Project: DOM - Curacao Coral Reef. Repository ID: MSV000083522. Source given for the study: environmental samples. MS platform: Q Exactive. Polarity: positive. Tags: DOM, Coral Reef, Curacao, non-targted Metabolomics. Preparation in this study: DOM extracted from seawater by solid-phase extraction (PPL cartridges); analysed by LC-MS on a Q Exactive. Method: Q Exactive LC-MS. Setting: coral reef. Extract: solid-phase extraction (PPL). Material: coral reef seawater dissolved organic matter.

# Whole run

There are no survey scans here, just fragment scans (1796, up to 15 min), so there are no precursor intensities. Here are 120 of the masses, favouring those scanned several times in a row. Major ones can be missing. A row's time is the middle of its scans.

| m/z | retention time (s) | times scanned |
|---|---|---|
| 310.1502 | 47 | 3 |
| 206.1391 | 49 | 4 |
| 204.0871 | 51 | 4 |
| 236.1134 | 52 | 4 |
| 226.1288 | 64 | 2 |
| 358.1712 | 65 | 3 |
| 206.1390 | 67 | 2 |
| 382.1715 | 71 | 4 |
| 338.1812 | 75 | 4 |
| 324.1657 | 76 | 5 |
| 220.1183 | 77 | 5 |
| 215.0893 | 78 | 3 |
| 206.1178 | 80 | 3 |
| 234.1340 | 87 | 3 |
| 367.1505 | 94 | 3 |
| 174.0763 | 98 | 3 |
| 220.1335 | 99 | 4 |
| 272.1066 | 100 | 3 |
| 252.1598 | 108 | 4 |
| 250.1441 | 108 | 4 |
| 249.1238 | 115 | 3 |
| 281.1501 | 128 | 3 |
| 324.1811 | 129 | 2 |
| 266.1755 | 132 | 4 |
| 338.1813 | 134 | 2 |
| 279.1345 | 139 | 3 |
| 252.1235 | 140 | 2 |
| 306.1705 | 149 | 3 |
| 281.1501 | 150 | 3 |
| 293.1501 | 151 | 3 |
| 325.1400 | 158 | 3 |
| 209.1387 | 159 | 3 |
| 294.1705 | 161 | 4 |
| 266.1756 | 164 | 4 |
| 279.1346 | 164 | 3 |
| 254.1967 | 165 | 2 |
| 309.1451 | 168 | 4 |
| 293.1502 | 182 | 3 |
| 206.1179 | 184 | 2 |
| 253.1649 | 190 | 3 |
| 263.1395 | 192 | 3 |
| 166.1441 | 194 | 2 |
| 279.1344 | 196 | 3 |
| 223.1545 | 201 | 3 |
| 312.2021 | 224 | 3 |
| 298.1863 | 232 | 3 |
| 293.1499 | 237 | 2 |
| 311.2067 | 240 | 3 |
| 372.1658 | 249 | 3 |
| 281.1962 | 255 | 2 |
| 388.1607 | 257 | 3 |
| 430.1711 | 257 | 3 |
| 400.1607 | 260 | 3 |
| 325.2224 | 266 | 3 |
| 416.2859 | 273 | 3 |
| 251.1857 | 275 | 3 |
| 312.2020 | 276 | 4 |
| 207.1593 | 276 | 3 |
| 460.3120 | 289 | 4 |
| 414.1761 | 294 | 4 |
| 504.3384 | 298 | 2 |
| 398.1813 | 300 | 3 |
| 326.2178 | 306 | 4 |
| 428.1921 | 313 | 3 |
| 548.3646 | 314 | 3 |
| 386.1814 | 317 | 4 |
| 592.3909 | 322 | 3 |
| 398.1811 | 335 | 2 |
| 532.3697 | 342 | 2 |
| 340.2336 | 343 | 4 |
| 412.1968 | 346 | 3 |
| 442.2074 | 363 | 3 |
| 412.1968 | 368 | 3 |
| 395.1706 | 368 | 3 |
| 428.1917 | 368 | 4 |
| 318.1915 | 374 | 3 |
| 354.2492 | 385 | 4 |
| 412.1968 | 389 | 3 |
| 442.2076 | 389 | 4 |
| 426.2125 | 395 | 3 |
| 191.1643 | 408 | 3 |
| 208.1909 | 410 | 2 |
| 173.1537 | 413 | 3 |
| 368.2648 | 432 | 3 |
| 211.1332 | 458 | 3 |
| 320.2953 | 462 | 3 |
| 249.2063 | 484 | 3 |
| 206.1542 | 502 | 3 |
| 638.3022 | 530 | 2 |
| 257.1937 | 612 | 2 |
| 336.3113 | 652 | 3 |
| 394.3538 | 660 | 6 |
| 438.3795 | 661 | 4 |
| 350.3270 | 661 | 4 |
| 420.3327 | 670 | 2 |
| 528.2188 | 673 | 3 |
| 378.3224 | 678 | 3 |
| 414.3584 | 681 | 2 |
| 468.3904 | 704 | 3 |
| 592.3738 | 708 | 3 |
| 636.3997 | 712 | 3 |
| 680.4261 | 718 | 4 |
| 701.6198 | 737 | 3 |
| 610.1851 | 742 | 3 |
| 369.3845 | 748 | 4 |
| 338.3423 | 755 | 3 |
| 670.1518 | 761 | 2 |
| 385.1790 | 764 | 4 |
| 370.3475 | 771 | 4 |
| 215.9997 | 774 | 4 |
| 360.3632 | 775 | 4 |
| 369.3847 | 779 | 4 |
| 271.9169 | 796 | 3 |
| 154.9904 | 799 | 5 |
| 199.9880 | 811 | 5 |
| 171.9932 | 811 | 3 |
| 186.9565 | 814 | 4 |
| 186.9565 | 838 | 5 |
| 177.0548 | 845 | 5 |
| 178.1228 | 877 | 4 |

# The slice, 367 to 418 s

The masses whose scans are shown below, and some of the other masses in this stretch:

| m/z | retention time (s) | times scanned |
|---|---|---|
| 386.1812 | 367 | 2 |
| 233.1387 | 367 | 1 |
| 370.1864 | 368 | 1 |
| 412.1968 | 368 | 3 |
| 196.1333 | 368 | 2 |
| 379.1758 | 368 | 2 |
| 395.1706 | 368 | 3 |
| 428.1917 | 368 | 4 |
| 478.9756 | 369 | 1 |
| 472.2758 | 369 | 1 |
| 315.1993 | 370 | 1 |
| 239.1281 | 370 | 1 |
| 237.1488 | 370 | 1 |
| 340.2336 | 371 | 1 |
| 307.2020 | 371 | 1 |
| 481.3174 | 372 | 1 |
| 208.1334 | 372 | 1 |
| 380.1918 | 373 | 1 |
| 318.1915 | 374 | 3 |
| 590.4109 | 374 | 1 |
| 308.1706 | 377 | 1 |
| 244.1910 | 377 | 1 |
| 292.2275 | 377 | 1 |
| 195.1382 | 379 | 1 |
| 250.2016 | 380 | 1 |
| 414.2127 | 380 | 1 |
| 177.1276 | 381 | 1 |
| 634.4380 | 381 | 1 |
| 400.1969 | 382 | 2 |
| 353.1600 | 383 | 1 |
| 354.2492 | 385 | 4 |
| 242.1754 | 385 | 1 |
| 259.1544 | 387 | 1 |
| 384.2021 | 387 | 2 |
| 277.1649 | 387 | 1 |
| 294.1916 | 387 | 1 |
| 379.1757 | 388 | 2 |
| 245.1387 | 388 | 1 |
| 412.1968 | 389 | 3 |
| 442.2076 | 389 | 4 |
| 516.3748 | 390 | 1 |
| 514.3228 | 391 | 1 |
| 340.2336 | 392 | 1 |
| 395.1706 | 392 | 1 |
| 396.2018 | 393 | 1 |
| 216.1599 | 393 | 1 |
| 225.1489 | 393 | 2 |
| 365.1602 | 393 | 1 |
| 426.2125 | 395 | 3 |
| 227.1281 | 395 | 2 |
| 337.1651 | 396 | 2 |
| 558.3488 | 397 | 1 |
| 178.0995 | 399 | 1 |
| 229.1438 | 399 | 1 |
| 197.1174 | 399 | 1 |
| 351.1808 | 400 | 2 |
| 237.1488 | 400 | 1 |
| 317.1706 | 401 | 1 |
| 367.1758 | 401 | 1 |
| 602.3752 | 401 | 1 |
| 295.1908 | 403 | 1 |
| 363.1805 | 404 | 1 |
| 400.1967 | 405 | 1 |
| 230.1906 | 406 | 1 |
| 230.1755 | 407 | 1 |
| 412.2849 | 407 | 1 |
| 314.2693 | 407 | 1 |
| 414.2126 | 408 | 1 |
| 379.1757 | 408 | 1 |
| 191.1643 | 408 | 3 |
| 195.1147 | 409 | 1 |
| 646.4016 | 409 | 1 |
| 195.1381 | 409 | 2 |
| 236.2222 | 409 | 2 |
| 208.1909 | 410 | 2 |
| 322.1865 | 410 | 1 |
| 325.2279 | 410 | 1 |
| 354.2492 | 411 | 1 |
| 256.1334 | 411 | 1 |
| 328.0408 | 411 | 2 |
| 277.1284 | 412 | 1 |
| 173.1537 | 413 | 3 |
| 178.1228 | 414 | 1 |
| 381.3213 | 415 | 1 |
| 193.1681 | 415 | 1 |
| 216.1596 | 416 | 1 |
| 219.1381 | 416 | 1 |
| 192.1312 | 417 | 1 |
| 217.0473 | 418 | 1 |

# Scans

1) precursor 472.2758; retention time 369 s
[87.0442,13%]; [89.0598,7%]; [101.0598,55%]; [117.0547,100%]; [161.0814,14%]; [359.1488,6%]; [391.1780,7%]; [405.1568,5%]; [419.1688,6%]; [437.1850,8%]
Likely formula C20H38O11 ([M+NH4]+, ion C20H42NO11+). (p = 0.97).
Peak assignments:
- 87.0442: C4H7O2+
- 89.0598: C4H9O2+
- 101.0598: C5H9O2+
- 117.0547: C5H9O3+
- 161.0814: C7H13O4+

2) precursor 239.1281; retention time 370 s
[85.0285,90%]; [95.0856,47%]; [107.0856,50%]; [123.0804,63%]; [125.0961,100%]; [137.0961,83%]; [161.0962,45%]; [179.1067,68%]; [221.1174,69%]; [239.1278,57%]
Likely formula C13H18O4 ([M+H]+, ion C13H19O4+). (p = 0.96).
Peak assignments:
- 85.0285: C4H5O2+ (loss of C9H14O2)
- 95.0856: C7H11+ (loss of C6H8O4)
- 107.0856: C8H11+ (loss of C5H8O4)
- 123.0804: C8H11O+ (loss of C5H8O3)
- 125.0961: C8H13O+ (loss of C5H6O3)
- 137.0961: C9H13O+ (loss of C4H6O3)
- 161.0962: C11H13O+ (loss of C2H6O3)
- 179.1067: C11H15O2+ (loss of C2H4O2)
- 221.1174: C13H17O3+ (loss of H2O)
- 239.1278: precursor

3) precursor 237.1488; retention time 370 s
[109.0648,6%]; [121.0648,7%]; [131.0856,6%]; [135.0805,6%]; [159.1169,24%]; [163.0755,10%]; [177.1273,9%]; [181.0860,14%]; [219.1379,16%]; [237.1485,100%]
Level 3: related to the [M+H]+ ion of parthenolide, C=C1C(=O)OC2C1CCC(C)=CCCC1(C)OC21, with -C (-12.0000 Da). Likely C14H20O3, observed as [M+H]+. The formula is firmer than the structure.
Peak assignments:
- 109.0648: C7H9O+ (loss of C7H12O2)
- 121.0648: C8H9O+ (loss of C6H12O2)
- 131.0856: C10H11+ (loss of C4H10O3)
- 135.0805: C9H11O+ (loss of C5H10O2)
- 159.1169: C12H15+ (loss of C2H6O3)
- 163.0755: C10H11O2+ (loss of C4H10O)
- 177.1273: C12H17O+ (loss of C2H4O2)
- 219.1379: C14H19O2+ (loss of H2O)
- 237.1485: precursor

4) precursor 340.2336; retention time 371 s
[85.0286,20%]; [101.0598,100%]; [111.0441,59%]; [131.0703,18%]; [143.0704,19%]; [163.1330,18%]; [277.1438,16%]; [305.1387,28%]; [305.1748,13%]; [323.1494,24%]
Composition C15H34NO7+; not identified further. This ion alone may not settle the call. (p = 0.95).
Peak assignments:
- 85.0286: C4H5O2+
- 101.0598: C5H9O2+
- 111.0441: C6H7O2+
- 131.0703: C6H11O3+
- 143.0704: C7H11O3+
- 163.1330: C8H19O3+ (loss of C7H15NO4)

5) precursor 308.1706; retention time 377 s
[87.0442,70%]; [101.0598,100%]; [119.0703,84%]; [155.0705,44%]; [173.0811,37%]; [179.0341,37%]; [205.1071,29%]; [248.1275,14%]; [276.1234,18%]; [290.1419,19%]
Likely formula C13H22O7 ([M+NH4]+, ion C13H26NO7+). (p = 0.92).
Peak assignments:
- 87.0442: C4H7O2+
- 101.0598: C5H9O2+
- 119.0703: C5H11O3+ (loss of C8H15NO4)
- 155.0705: C8H11O3+
- 173.0811: C8H13O4+ (loss of C5H13NO3)
- 205.1071: C9H17O5+ (loss of C4H9NO2)
Ranked candidates for C13H22O7 [M+NH4]+:
- COC(=O)CC(C)OC(=O)CC(C)OC(=O)CC(C)O: 0.51
- not listed: 0.49

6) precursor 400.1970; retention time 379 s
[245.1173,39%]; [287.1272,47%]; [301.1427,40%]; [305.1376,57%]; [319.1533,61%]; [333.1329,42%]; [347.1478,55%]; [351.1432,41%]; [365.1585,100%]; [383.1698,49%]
Likely formula C19H26O8 ([M+NH4]+, ion C19H30NO8+). (p = 0.97).
Peak assignments:
- 287.1272: C17H19O4+
- 301.1427: C18H21O4+
- 305.1376: C17H21O5+
- 319.1533: C18H23O5+
- 333.1329: C18H21O6+
- 351.1432: C18H23O7+
- 383.1698: C19H27O8+ (loss of NH3)

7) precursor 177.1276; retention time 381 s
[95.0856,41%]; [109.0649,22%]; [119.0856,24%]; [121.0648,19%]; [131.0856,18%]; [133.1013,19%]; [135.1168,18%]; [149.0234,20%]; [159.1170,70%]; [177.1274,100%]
Composition C12H17O+; not identified further. (p = 1.00).
Peak assignments:
- 95.0856: C7H11+ (loss of C5H6O)
- 109.0649: C7H9O+ (loss of C5H8)
- 119.0856: C9H11+ (loss of C3H6O)
- 121.0648: C8H9O+ (loss of C4H8)
- 131.0856: C10H11+ (loss of C2H6O)
- 133.1013: C10H13+ (loss of C2H4O)
- 135.1168: C10H15+ (loss of C2H2O)
- 159.1170: C12H15+ (loss of H2O)
- 177.1274: precursor

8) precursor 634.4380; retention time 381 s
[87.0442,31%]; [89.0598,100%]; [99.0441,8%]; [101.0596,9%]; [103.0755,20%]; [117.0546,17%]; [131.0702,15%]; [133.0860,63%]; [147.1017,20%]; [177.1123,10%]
Likely formula C29H60O13 ([M+NH4]+, ion C29H64NO13+). (p = 0.94). Class: Organooxygen compounds.
Peak assignments:
- 87.0442: C4H7O2+
- 89.0598: C4H9O2+
- 99.0441: C5H7O2+
- 101.0596: C5H9O2+
- 103.0755: C5H11O2+
- 117.0546: C5H9O3+
- 131.0702: C6H11O3+
- 133.0860: C6H13O3+
- 147.1017: C7H15O3+
- 177.1123: C8H17O4+

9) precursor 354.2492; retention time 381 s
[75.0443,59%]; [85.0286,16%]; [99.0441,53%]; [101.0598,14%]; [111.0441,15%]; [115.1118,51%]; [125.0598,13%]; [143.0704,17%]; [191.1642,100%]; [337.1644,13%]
Likely formula C16H32O7 ([M+NH4]+, ion C16H36NO7+). (p = 0.89).
Peak assignments:
- 75.0443: C3H7O2+
- 85.0286: C4H5O2+
- 99.0441: C5H7O2+
- 101.0598: C5H9O2+
- 111.0441: C6H7O2+
- 115.1118: C7H15O+
- 125.0598: C7H9O2+
- 143.0704: C7H11O3+
- 191.1642: C10H23O3+ (loss of C6H13NO4)

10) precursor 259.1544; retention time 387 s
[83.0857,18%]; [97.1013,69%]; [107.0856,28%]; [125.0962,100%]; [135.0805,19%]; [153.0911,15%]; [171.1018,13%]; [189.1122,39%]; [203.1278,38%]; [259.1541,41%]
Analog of Diethyl 2-methyl-3-oxosuccinate (CCOC(=O)C(=O)C(C)C(=O)OCC); mass difference +56.0626, +C4H8. That gives C13H22O5 ([M+H]+). The link is tentative.
Peak assignments:
- 83.0857: C6H11+ (loss of C7H12O5)
- 97.1013: C7H13+ (loss of C6H10O5)
- 107.0856: C8H11+ (loss of C5H12O5)
- 125.0962: C8H13O+ (loss of C5H10O4)
- 135.0805: C9H11O+
- 153.0911: C9H13O2+ (loss of C4H10O3)
- 203.1278: C10H19O4+ (loss of C3H4O)
- 259.1541: precursor

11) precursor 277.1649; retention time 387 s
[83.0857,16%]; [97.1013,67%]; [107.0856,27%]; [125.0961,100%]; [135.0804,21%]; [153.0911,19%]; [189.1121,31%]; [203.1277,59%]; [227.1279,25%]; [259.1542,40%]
Likely formula C13H24O6 ([M+H]+, ion C13H25O6+). (p = 1.00).
Peak assignments:
- 83.0857: C6H11+ (loss of C7H14O6)
- 97.1013: C7H13+ (loss of C6H12O6)
- 107.0856: C8H11+
- 125.0961: C8H13O+ (loss of C5H12O5)
- 135.0804: C9H11O+
- 189.1121: C9H17O4+ (loss of C4H8O2)
- 203.1277: C10H19O4+ (loss of C3H6O2)
- 227.1279: C12H19O4+
- 259.1542: C13H23O5+ (loss of H2O)
Ranked candidates for C13H24O6 [M+H]+:
- 9-O-(2,3-dihydroxypropyl) 1-O-methyl nonanedioate, COC(=O)CCCCCCCC(=O)OCC(O)CO (in silico): 0.07
- not listed: 0.93

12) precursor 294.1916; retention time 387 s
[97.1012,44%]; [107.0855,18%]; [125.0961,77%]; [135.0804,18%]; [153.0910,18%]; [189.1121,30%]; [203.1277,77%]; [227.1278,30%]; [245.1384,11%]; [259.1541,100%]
Elutes with scan 11, and together they fit one molecule, C13H24O6, as [M+H]+ there and [M+NH4]+ here. That would make the ion C13H28NO6+.
Peak assignments:
- 97.1012: C7H13+ (loss of C6H15NO6)
- 107.0855: C8H11+
- 125.0961: C8H13O+
- 135.0804: C9H11O+
- 153.0910: C9H13O2+
- 189.1121: C9H17O4+ (loss of C4H11NO2)
- 203.1277: C10H19O4+ (loss of C3H9NO2)
- 227.1278: C12H19O4+
- 245.1384: C12H21O5+
- 259.1541: C13H23O5+ (loss of H2O + NH3)
Ranked candidates for C13H24O6 [M+NH4]+:
- 9-O-(2,3-dihydroxypropyl) 1-O-methyl nonanedioate, COC(=O)CCCCCCCC(=O)OCC(O)CO (in silico): 0.09
- COC(=O)CCCCCCCC(=O)OC(CO)CO (in silico): 0.03
- not listed: 0.88

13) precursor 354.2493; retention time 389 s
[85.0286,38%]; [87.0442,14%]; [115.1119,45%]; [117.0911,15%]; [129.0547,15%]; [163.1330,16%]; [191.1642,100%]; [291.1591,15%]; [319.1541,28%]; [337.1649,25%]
Likely formula C16H32O7 ([M+NH4]+, ion C16H36NO7+). (p = 0.88).
Peak assignments:
- 85.0286: C4H5O2+
- 87.0442: C4H7O2+
- 115.1119: C7H15O+
- 117.0911: C6H13O2+
- 129.0547: C6H9O3+
- 163.1330: C8H19O3+ (loss of C8H17NO4)
- 191.1642: C10H23O3+ (loss of C6H13NO4)

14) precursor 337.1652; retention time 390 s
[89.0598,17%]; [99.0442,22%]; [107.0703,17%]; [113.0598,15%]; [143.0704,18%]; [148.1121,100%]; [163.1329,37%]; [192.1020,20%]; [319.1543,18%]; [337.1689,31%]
Likely formula C18H24O6 ([M+H]+, ion C18H25O6+). (p = 0.84).
Peak assignments:
- 89.0598: C4H9O2+
- 99.0442: C5H7O2+
- 107.0703: C4H11O3+
- 113.0598: C6H9O2+
- 143.0704: C7H11O3+ (loss of C11H14O3)
- 163.1329: C8H19O3+ (loss of C10H6O3)
- 319.1543: C18H23O5+ (loss of H2O)

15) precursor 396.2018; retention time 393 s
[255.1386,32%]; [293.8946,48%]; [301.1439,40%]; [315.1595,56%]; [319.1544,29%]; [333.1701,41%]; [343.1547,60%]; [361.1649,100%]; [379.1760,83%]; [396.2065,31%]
Composition C20H30NO7+; not identified further. (p = 1.00).
Peak assignments:
- 255.1386: C17H19O2+
- 301.1439: C18H21O4+
- 315.1595: C19H23O4+
- 319.1544: C18H23O5+ (loss of C2H7NO2)
- 333.1701: C19H25O5+ (loss of CH5NO2)
- 343.1547: C20H23O5+ (loss of 2 H2O + NH3)
- 361.1649: C20H25O6+ (loss of H2O + NH3)
- 379.1760: C20H27O7+ (loss of NH3)
- 396.2065: precursor

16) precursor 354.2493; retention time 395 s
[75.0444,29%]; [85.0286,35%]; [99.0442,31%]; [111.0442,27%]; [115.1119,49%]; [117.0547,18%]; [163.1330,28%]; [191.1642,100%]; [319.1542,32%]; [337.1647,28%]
Likely formula C16H32O7 ([M+NH4]+, ion C16H36NO7+). (p = 0.89).
Peak assignments:
- 75.0444: C3H7O2+
- 85.0286: C4H5O2+
- 99.0442: C5H7O2+
- 111.0442: C6H7O2+
- 115.1119: C7H15O+
- 117.0547: C5H9O3+
- 163.1330: C8H19O3+ (loss of C8H17NO4)
- 191.1642: C10H23O3+ (loss of C6H13NO4)

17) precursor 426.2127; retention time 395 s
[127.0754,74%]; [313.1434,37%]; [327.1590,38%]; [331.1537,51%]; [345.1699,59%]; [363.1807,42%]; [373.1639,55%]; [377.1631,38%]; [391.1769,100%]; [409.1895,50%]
Likely formula C21H28O8 ([M+NH4]+, ion C21H32NO8+). (p = 0.94).
Peak assignments:
- 127.0754: C7H11O2+
- 313.1434: C19H21O4+
- 327.1590: C20H23O4+
- 331.1537: C19H23O5+
- 345.1699: C20H25O5+
- 363.1807: C20H27O6+ (loss of CH5NO2)
- 373.1639: C21H25O6+ (loss of 2 H2O + NH3)

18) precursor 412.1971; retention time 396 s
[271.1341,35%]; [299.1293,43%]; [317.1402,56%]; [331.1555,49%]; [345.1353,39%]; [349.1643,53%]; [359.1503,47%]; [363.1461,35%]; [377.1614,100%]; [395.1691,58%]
Composition C20H30NO8+; not identified further.

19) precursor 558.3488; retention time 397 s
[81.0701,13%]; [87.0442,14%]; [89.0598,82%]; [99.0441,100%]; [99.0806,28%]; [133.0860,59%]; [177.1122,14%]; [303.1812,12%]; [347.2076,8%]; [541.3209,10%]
Likely formula C25H48O12 ([M+NH4]+, ion C25H52NO12+). (p = 0.99).
Peak assignments:
- 81.0701: C6H9+
- 87.0442: C4H7O2+
- 89.0598: C4H9O2+
- 99.0441: C5H7O2+
- 99.0806: C6H11O+
- 133.0860: C6H13O3+
- 177.1122: C8H17O4+
- 303.1812: C15H27O6+
- 541.3209: C25H49O12+ (loss of NH3)

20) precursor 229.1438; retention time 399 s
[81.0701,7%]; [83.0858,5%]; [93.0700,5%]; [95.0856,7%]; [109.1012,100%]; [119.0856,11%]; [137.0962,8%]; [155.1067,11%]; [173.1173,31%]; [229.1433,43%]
Likely formula C12H20O4 ([M+H]+, ion C12H21O4+). (p = 0.92).
Peak assignments:
- 81.0701: C6H9+ (loss of C6H12O4)
- 83.0858: C6H11+ (loss of C6H10O4)
- 93.0700: C7H9+ (loss of C5H12O4)
- 95.0856: C7H11+ (loss of C5H10O4)
- 109.1012: C8H13+ (loss of C4H8O4)
- 119.0856: C9H11+
- 137.0962: C9H13O+ (loss of C3H8O3)
- 155.1067: C9H15O2+ (loss of C3H6O2)
- 173.1173: C9H17O3+ (loss of C3H4O)
- 229.1433: precursor

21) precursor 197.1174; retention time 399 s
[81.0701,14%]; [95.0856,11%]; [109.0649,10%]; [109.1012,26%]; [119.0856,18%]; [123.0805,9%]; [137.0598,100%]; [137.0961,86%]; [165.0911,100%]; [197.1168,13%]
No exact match. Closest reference: Methyl jasmonate, CCC=CCC1C(=O)CCC1CC(=O)OC ([M+H]+ 225.1485), shifted by -28.0313 (-C2H4). Formula C11H16O3, [M+H]+. The link is tentative.
Peak assignments:
- 81.0701: C6H9+ (loss of C5H8O3)
- 95.0856: C7H11+ (loss of C4H6O3)
- 109.0649: C7H9O+ (loss of C4H8O2)
- 109.1012: C8H13+ (loss of C3H4O3)
- 119.0856: C9H11+ (loss of C2H6O3)
- 123.0805: C8H11O+ (loss of C3H6O2)
- 137.0598: C8H9O2+ (loss of C3H8O)
- 137.0961: C9H13O+ (loss of C2H4O2)
- 165.0911: C10H13O2+ (loss of CH4O)
- 197.1168: precursor

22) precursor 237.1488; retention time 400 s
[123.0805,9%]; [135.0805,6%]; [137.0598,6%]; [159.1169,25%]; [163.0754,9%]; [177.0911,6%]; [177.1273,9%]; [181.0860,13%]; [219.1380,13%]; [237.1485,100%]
Likely formula C14H20O3 ([M+H]+, ion C14H21O3+). (p = 0.90).
Peak assignments:
- 123.0805: C8H11O+ (loss of C6H10O2)
- 135.0805: C9H11O+ (loss of C5H10O2)
- 137.0598: C8H9O2+ (loss of C6H12O)
- 159.1169: C12H15+ (loss of C2H6O3)
- 163.0754: C10H11O2+ (loss of C4H10O)
- 177.0911: C11H13O2+ (loss of C3H8O)
- 177.1273: C12H17O+ (loss of C2H4O2)
- 181.0860: C10H13O3+ (loss of C4H8)
- 219.1380: C14H19O2+ (loss of H2O)
- 237.1485: precursor

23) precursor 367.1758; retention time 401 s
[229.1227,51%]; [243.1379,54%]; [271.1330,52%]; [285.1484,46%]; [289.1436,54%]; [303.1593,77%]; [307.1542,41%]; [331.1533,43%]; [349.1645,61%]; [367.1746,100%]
Composition C19H27O7+; not identified further. (p = 1.00).
Peak assignments:
- 229.1227: C15H17O2+ (loss of C4H10O5)
- 243.1379: C16H19O2+ (loss of C3H8O5)
- 271.1330: C17H19O3+
- 285.1484: C18H21O3+
- 289.1436: C17H21O4+ (loss of C2H6O3)
- 303.1593: C18H23O4+ (loss of CH2O2 + H2O)
- 307.1542: C17H23O5+ (loss of C2H4O2)
- 331.1533: C19H23O5+ (loss of 2 H2O)
- 349.1645: C19H25O6+ (loss of H2O)
- 367.1746: precursor

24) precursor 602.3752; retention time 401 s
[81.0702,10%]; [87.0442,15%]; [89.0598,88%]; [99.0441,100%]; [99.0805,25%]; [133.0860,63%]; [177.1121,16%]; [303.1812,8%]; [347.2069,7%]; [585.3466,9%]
Likely formula C27H52O13 ([M+NH4]+, ion C27H56NO13+). (p = 1.00).
Peak assignments:
- 81.0702: C6H9+
- 87.0442: C4H7O2+
- 89.0598: C4H9O2+
- 99.0441: C5H7O2+
- 99.0805: C6H11O+
- 133.0860: C6H13O3+
- 177.1121: C8H17O4+
- 303.1812: C15H27O6+

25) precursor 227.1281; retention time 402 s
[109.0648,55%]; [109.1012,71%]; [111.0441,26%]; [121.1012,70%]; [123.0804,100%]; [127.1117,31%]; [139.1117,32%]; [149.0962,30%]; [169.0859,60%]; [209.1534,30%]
Composition C12H19O4+; not identified further. (p = 0.99).
Peak assignments:
- 109.0648: C7H9O+ (loss of C5H10O3)
- 109.1012: C8H13+ (loss of C4H6O4)
- 111.0441: C6H7O2+ (loss of C6H12O2)
- 121.1012: C9H13+ (loss of C3H6O4)
- 123.0804: C8H11O+ (loss of C4H8O3)
- 127.1117: C8H15O+ (loss of C4H4O3)
- 139.1117: C9H15O+ (loss of C3H4O3)
- 149.0962: C10H13O+ (loss of C2H6O3)
- 169.0859: C9H13O3+ (loss of C3H6O)

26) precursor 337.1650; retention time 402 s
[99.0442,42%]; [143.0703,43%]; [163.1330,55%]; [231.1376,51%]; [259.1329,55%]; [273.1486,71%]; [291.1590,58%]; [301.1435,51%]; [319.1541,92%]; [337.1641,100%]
Composition C18H25O6+; not identified further. (p = 1.00).
Peak assignments:
- 99.0442: C5H7O2+
- 143.0703: C7H11O3+ (loss of C11H14O3)
- 163.1330: C8H19O3+ (loss of C10H6O3)
- 231.1376: C15H19O2+ (loss of C3H6O4)
- 259.1329: C16H19O3+ (loss of C2H6O3)
- 273.1486: C17H21O3+ (loss of CH2O2 + H2O)
- 291.1590: C17H23O4+ (loss of CH2O2)
- 301.1435: C18H21O4+ (loss of 2 H2O)
- 319.1541: C18H23O5+ (loss of H2O)
- 337.1641: precursor

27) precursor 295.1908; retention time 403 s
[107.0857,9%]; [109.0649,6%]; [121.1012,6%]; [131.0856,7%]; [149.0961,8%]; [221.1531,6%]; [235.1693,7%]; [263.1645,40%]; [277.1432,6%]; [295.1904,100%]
Composition C17H27O4+; not identified further. (p = 1.00).
Peak assignments:
- 107.0857: C8H11+ (loss of C9H16O4)
- 109.0649: C7H9O+ (loss of C10H18O3)
- 121.1012: C9H13+ (loss of C8H14O4)
- 131.0856: C10H11+ (loss of C7H16O4)
- 149.0961: C10H13O+ (loss of C7H14O3)
- 221.1531: C14H21O2+ (loss of C3H6O2)
- 235.1693: C15H23O2+ (loss of C2H4O2)
- 263.1645: C16H23O3+ (loss of CH4O)
- 295.1904: precursor

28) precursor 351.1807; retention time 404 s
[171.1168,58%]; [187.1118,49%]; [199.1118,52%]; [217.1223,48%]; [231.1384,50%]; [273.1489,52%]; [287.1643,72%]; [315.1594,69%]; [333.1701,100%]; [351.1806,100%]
Likely formula C19H26O6 ([M+H]+, ion C19H27O6+). (p = 0.92).
Peak assignments:
- 171.1168: C13H15+ (loss of C6H12O6)
- 187.1118: C13H15O+ (loss of C6H12O5)
- 199.1118: C14H15O+ (loss of C5H12O5)
- 217.1223: C14H17O2+ (loss of C5H10O4)
- 231.1384: C15H19O2+ (loss of C4H8O4)
- 273.1489: C17H21O3+ (loss of C2H6O3)
- 287.1643: C18H23O3+ (loss of CH2O2 + H2O)
- 315.1594: C19H23O4+ (loss of 2 H2O)
- 333.1701: C19H25O5+ (loss of H2O)
- 351.1806: precursor

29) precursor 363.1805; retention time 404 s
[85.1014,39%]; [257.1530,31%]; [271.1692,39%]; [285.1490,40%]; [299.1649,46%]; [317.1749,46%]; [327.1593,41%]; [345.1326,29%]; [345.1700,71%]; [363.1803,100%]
Likely formula C20H26O6 ([M+H]+, ion C20H27O6+). (p = 0.87).
Peak assignments:
- 85.1014: C6H13+
- 257.1530: C17H21O2+ (loss of C3H6O4)
- 271.1692: C18H23O2+ (loss of C2H4O4)
- 285.1490: C18H21O3+ (loss of C2H6O3)
- 299.1649: C19H23O3+ (loss of CH2O2 + H2O)
- 317.1749: C19H25O4+ (loss of CH2O2)
- 327.1593: C20H23O4+ (loss of 2 H2O)
- 345.1700: C20H25O5+ (loss of H2O)
- 363.1803: precursor

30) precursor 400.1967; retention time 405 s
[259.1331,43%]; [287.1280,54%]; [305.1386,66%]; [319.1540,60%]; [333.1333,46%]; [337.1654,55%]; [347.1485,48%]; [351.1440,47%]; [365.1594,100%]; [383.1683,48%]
Likely formula C19H26O8 ([M+NH4]+, ion C19H30NO8+). (p = 0.96).
Peak assignments:
- 259.1331: C16H19O3+
- 287.1280: C17H19O4+
- 305.1386: C17H21O5+
- 319.1540: C18H23O5+
- 333.1333: C18H21O6+
- 337.1654: C18H25O6+ (loss of CH5NO2)
- 347.1485: C19H23O6+ (loss of 2 H2O + NH3)
- 351.1440: C18H23O7+
- 365.1594: C19H25O7+ (loss of H2O + NH3)

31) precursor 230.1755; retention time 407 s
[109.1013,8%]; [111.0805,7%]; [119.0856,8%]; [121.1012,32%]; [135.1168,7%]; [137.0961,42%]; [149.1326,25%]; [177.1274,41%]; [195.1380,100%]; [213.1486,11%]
Likely formula C12H20O3 ([M+NH4]+, ion C12H24NO3+). (p = 0.97).
Peak assignments:
- 109.1013: C8H13+ (loss of C4H11NO3)
- 111.0805: C7H11O+ (loss of C5H13NO2)
- 119.0856: C9H11+
- 121.1012: C9H13+
- 135.1168: C10H15+
- 137.0961: C9H13O+
- 149.1326: C11H17+
- 177.1274: C12H17O+ (loss of 2 H2O + NH3)
- 195.1380: C12H19O2+ (loss of H2O + NH3)
- 213.1486: C12H21O3+ (loss of NH3)

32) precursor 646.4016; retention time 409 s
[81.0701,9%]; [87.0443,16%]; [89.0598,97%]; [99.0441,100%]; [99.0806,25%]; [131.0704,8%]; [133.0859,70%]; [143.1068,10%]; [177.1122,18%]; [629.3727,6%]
Likely formula C29H56O14 ([M+NH4]+, ion C29H60NO14+). (p = 0.98). Class: Carboxylic acids and derivatives.
Peak assignments:
- 81.0701: C6H9+
- 87.0443: C4H7O2+
- 89.0598: C4H9O2+
- 99.0441: C5H7O2+
- 99.0806: C6H11O+
- 131.0704: C6H11O3+
- 133.0859: C6H13O3+
- 143.1068: C8H15O2+
- 177.1122: C8H17O4+
- 629.3727: C29H57O14+ (loss of NH3)
Ranked candidates for C29H56O14 [M+NH4]+:
- C#CCOCCOCCOCCOCCOCCOCCOCCOCCOCCOCCOCCOCCOCCO: 0.21
- not listed: 0.79

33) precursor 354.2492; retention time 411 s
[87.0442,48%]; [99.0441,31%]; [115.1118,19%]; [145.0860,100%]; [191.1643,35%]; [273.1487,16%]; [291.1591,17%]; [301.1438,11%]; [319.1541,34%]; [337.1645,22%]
Likely formula C16H32O7 ([M+NH4]+, ion C16H36NO7+). This scan alone may not settle the call. (p = 0.87).
Peak assignments:
- 87.0442: C4H7O2+
- 99.0441: C5H7O2+
- 115.1118: C7H15O+
- 145.0860: C7H13O3+
- 191.1643: C10H23O3+ (loss of C6H13NO4)

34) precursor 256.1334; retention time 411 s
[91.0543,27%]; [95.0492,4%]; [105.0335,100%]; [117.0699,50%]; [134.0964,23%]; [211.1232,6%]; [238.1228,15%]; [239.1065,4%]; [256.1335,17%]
[M+H]+, C16H17NO2, O=C(NC(CO)Cc1ccccc1)c1ccccc1, N-Benzoyl-L-phenylalaninol [level 2].
Peak assignments:
- 91.0543: C7H7+ benzyl/tropylium
- 95.0492: C6H7O+ (loss of C10H11NO)
- 105.0335: C7H5O+ benzoyl
- 117.0699: C9H9+ (loss of C7H9NO2)
- 134.0964: C9H12N+ (loss of C7H6O2)
- 238.1228: C16H16NO+ (loss of H2O)
- 239.1065: C16H15O2+ (loss of NH3)
- 256.1335: precursor

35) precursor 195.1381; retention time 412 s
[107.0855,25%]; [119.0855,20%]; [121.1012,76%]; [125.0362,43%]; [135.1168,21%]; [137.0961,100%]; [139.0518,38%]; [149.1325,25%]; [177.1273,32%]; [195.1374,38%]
Appears at about the same time as scan 31, and the two masses fit one molecule, C12H20O3, as [M+NH4]+ there and [M+H-H2O]+ here. That would make the ion C12H19O2+.
Peak assignments:
- 107.0855: C8H11+ (loss of C4H8O2)
- 119.0855: C9H11+ (loss of C3H8O2)
- 121.1012: C9H13+ (loss of C3H6O2)
- 135.1168: C10H15+ (loss of C2H4O2)
- 137.0961: C9H13O+ (loss of C3H6O)
- 149.1325: C11H17+ (loss of CH2O2)
- 177.1273: C12H17O+ (loss of H2O)
- 195.1374: precursor

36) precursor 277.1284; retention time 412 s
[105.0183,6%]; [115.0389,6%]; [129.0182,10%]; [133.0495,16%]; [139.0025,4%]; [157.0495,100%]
[M+H]+ of Triethyl citrate (C12H20O7); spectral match. CCOC(=O)C(O)(CC(=O)OCC)CC(=O)OCC.
Peak assignments:
- 105.0183: C3H5O4+ (loss of C9H16O3)
- 115.0389: C5H7O3+ (loss of C7H14O4)
- 129.0182: C5H5O4+ (loss of C7H16O3)
- 133.0495: C5H9O4+ (loss of C7H12O3)
- 157.0495: C7H9O4+ (loss of C5H12O3)

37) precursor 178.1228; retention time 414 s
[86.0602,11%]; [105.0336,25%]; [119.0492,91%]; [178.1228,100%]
Likely formula C11H15NO ([M+H]+, ion C11H16NO+). (p = 1.00). Class: Benzene and substituted derivatives.
Peak assignments:
- 86.0602: C4H8NO+ (loss of C7H8)
- 105.0336: C7H5O+ (loss of C4H11N)
- 119.0492: C8H7O+ (loss of C3H9N)
- 178.1228: precursor

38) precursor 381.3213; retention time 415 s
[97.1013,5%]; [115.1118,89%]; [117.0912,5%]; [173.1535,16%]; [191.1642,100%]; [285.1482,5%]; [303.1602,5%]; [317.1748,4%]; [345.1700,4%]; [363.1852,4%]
Composition C20H45O6+; not identified further. (p = 0.99).
Peak assignments:
- 97.1013: C7H13+
- 115.1118: C7H15O+
- 117.0912: C6H13O2+
- 173.1535: C10H21O2+
- 191.1642: C10H23O3+ (loss of C10H22O3)

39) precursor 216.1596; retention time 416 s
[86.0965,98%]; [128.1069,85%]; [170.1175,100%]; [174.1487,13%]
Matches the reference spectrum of Ethyl 3-(N-butylacetamido)propionate. Formula C11H21NO3, ion [M+H]+, structure CCCCN(CCC(=O)OCC)C(C)=O.
Peak assignments:
- 86.0965: C5H12N+ (loss of C6H10O3)
- 128.1069: C7H14NO+ (piece *CN(CCCC)C(C)=O)
- 170.1175: C9H16NO2+ (loss of C2H6O)
- 174.1487: C9H20NO2+ (loss of C2H2O)

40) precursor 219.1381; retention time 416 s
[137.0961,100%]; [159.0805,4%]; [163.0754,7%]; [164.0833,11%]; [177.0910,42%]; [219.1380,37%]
Composition C14H19O2+; not identified further. (p = 0.99).
Peak assignments:
- 137.0961: C9H13O+ (loss of C5H6O)
- 159.0805: C11H11O+ (loss of C3H8O)
- 163.0754: C10H11O2+ (loss of C4H8)
- 164.0833: C10H12O2+•
- 177.0910: C11H13O2+ (loss of C3H6)
- 219.1380: precursor

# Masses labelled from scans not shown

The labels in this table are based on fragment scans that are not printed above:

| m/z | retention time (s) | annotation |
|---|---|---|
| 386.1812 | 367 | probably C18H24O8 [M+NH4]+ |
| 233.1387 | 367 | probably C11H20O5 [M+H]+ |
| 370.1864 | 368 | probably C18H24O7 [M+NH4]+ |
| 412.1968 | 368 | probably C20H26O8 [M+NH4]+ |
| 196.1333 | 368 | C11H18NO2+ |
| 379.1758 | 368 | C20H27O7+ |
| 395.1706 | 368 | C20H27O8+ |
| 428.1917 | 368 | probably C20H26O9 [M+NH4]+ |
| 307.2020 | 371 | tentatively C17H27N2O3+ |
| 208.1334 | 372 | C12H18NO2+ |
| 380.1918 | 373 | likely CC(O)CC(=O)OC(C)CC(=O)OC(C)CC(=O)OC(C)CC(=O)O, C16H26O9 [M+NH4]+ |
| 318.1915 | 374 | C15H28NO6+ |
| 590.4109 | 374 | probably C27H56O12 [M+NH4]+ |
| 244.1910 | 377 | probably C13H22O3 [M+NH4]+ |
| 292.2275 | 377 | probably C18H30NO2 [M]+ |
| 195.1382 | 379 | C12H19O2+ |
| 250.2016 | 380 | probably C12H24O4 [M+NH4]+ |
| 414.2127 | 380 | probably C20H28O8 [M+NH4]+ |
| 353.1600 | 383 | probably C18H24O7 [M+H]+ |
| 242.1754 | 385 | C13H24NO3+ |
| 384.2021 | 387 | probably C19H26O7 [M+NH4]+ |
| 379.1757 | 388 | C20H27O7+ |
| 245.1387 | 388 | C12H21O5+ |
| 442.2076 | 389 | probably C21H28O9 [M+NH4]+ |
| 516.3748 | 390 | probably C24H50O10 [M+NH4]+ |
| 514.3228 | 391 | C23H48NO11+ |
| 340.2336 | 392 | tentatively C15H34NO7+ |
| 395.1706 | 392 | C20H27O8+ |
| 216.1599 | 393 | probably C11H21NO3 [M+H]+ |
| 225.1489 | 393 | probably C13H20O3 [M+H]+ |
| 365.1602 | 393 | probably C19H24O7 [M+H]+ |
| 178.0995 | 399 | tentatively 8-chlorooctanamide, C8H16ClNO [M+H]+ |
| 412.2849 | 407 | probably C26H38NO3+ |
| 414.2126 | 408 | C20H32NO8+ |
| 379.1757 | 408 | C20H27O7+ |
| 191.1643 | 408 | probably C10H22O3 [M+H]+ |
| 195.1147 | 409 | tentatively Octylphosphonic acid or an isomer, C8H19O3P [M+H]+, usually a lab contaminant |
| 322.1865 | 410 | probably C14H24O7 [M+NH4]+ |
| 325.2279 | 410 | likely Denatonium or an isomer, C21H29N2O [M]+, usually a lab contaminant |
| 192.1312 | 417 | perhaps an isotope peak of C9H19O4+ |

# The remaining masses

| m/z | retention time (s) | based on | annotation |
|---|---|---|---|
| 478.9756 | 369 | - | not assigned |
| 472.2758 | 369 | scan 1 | probably C20H38O11 [M+NH4]+ |
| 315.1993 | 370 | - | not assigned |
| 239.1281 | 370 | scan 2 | probably C13H18O4 [M+H]+ |
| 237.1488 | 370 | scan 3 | probably C14H20O3 [M+H]+ |
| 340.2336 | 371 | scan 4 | probably C15H34NO7+ |
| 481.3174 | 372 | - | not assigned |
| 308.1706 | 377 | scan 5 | probably C13H22O7 [M+NH4]+ |
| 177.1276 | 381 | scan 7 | C12H17O+ |
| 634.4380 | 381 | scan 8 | probably C29H60O13 [M+NH4]+ |
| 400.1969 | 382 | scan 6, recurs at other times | probably C19H26O8 [M+NH4]+ (perhaps background, or a peak's tail) |
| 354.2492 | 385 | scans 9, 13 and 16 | probably C16H32O7 [M+NH4]+ |
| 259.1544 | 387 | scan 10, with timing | probably [M+H-H2O]+ of the molecule that gives 277.1649 (C13H24O6) |
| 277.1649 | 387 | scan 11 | probably C13H24O6 [M+H]+ |
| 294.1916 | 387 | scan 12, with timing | probably [M+NH4]+ of the molecule that gives 277.1649 (C13H24O6) |
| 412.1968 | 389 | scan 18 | probably C20H30NO8+ |
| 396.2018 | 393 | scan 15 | C20H30NO7+ |
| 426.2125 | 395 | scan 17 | probably C21H28O8 [M+NH4]+ |
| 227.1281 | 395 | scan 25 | C12H19O4+ |
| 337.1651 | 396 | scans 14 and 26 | probably C18H24O6 [M+H]+ |
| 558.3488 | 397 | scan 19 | probably C25H48O12 [M+NH4]+ |
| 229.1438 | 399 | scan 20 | probably C12H20O4 [M+H]+ |
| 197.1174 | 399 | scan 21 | probably C11H16O3 [M+H]+ |
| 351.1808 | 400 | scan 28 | probably C19H26O6 [M+H]+ |
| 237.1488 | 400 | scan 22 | probably C14H20O3 [M+H]+ |
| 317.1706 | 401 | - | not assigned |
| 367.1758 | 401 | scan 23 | C19H27O7+ |
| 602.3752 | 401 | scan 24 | probably C27H52O13 [M+NH4]+ |
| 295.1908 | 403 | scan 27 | C17H27O4+ |
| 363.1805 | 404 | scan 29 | probably C20H26O6 [M+H]+ |
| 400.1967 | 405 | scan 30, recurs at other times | probably C19H26O8 [M+NH4]+ (perhaps background, or a peak's tail) |
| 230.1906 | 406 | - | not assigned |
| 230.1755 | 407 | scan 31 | probably C12H20O3 [M+NH4]+ |
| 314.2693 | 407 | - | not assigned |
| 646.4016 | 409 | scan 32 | probably C29H56O14 [M+NH4]+ |
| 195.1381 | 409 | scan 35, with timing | probably [M+H-H2O]+ of the molecule that gives 230.1755 (C12H20O3) |
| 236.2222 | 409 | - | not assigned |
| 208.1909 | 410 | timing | probably [M+NH4]+ of the molecule that gives 191.1643 (C10H22O3) |
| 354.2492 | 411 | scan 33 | probably C16H32O7 [M+NH4]+ |
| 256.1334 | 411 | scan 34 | putatively N-Benzoyl-L-phenylalaninol, C16H17NO2 [M+H]+ |
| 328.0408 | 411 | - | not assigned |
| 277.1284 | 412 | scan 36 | putatively Triethyl citrate, C12H20O7 [M+H]+, usually a lab contaminant |
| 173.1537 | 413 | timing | probably [M+H-H2O]+ of the molecule that gives 191.1643 (C10H22O3) |
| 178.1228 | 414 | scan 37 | probably C11H15NO [M+H]+ |
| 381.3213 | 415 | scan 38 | C20H45O6+ |
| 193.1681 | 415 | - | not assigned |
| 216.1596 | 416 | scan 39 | putatively Ethyl 3-(N-butylacetamido)propionate, C11H21NO3 [M+H]+ |
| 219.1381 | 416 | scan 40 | C14H19O2+ |
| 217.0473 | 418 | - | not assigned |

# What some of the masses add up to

- At 387 s, 3 masses probably come from one molecule, C13H24O6: 277.1649 [M+H]+, 294.1916 [M+NH4]+ and 259.1544 [M+H-H2O]+.
- At 407 s, 2 masses probably come from one molecule, C12H20O3: 230.1755 [M+NH4]+ and 195.1381 [M+H-H2O]+.
- At 408 s, 3 masses probably come from one molecule, C10H22O3: 191.1643 [M+H]+, 208.1909 [M+NH4]+ and 173.1537 [M+H-H2O]+.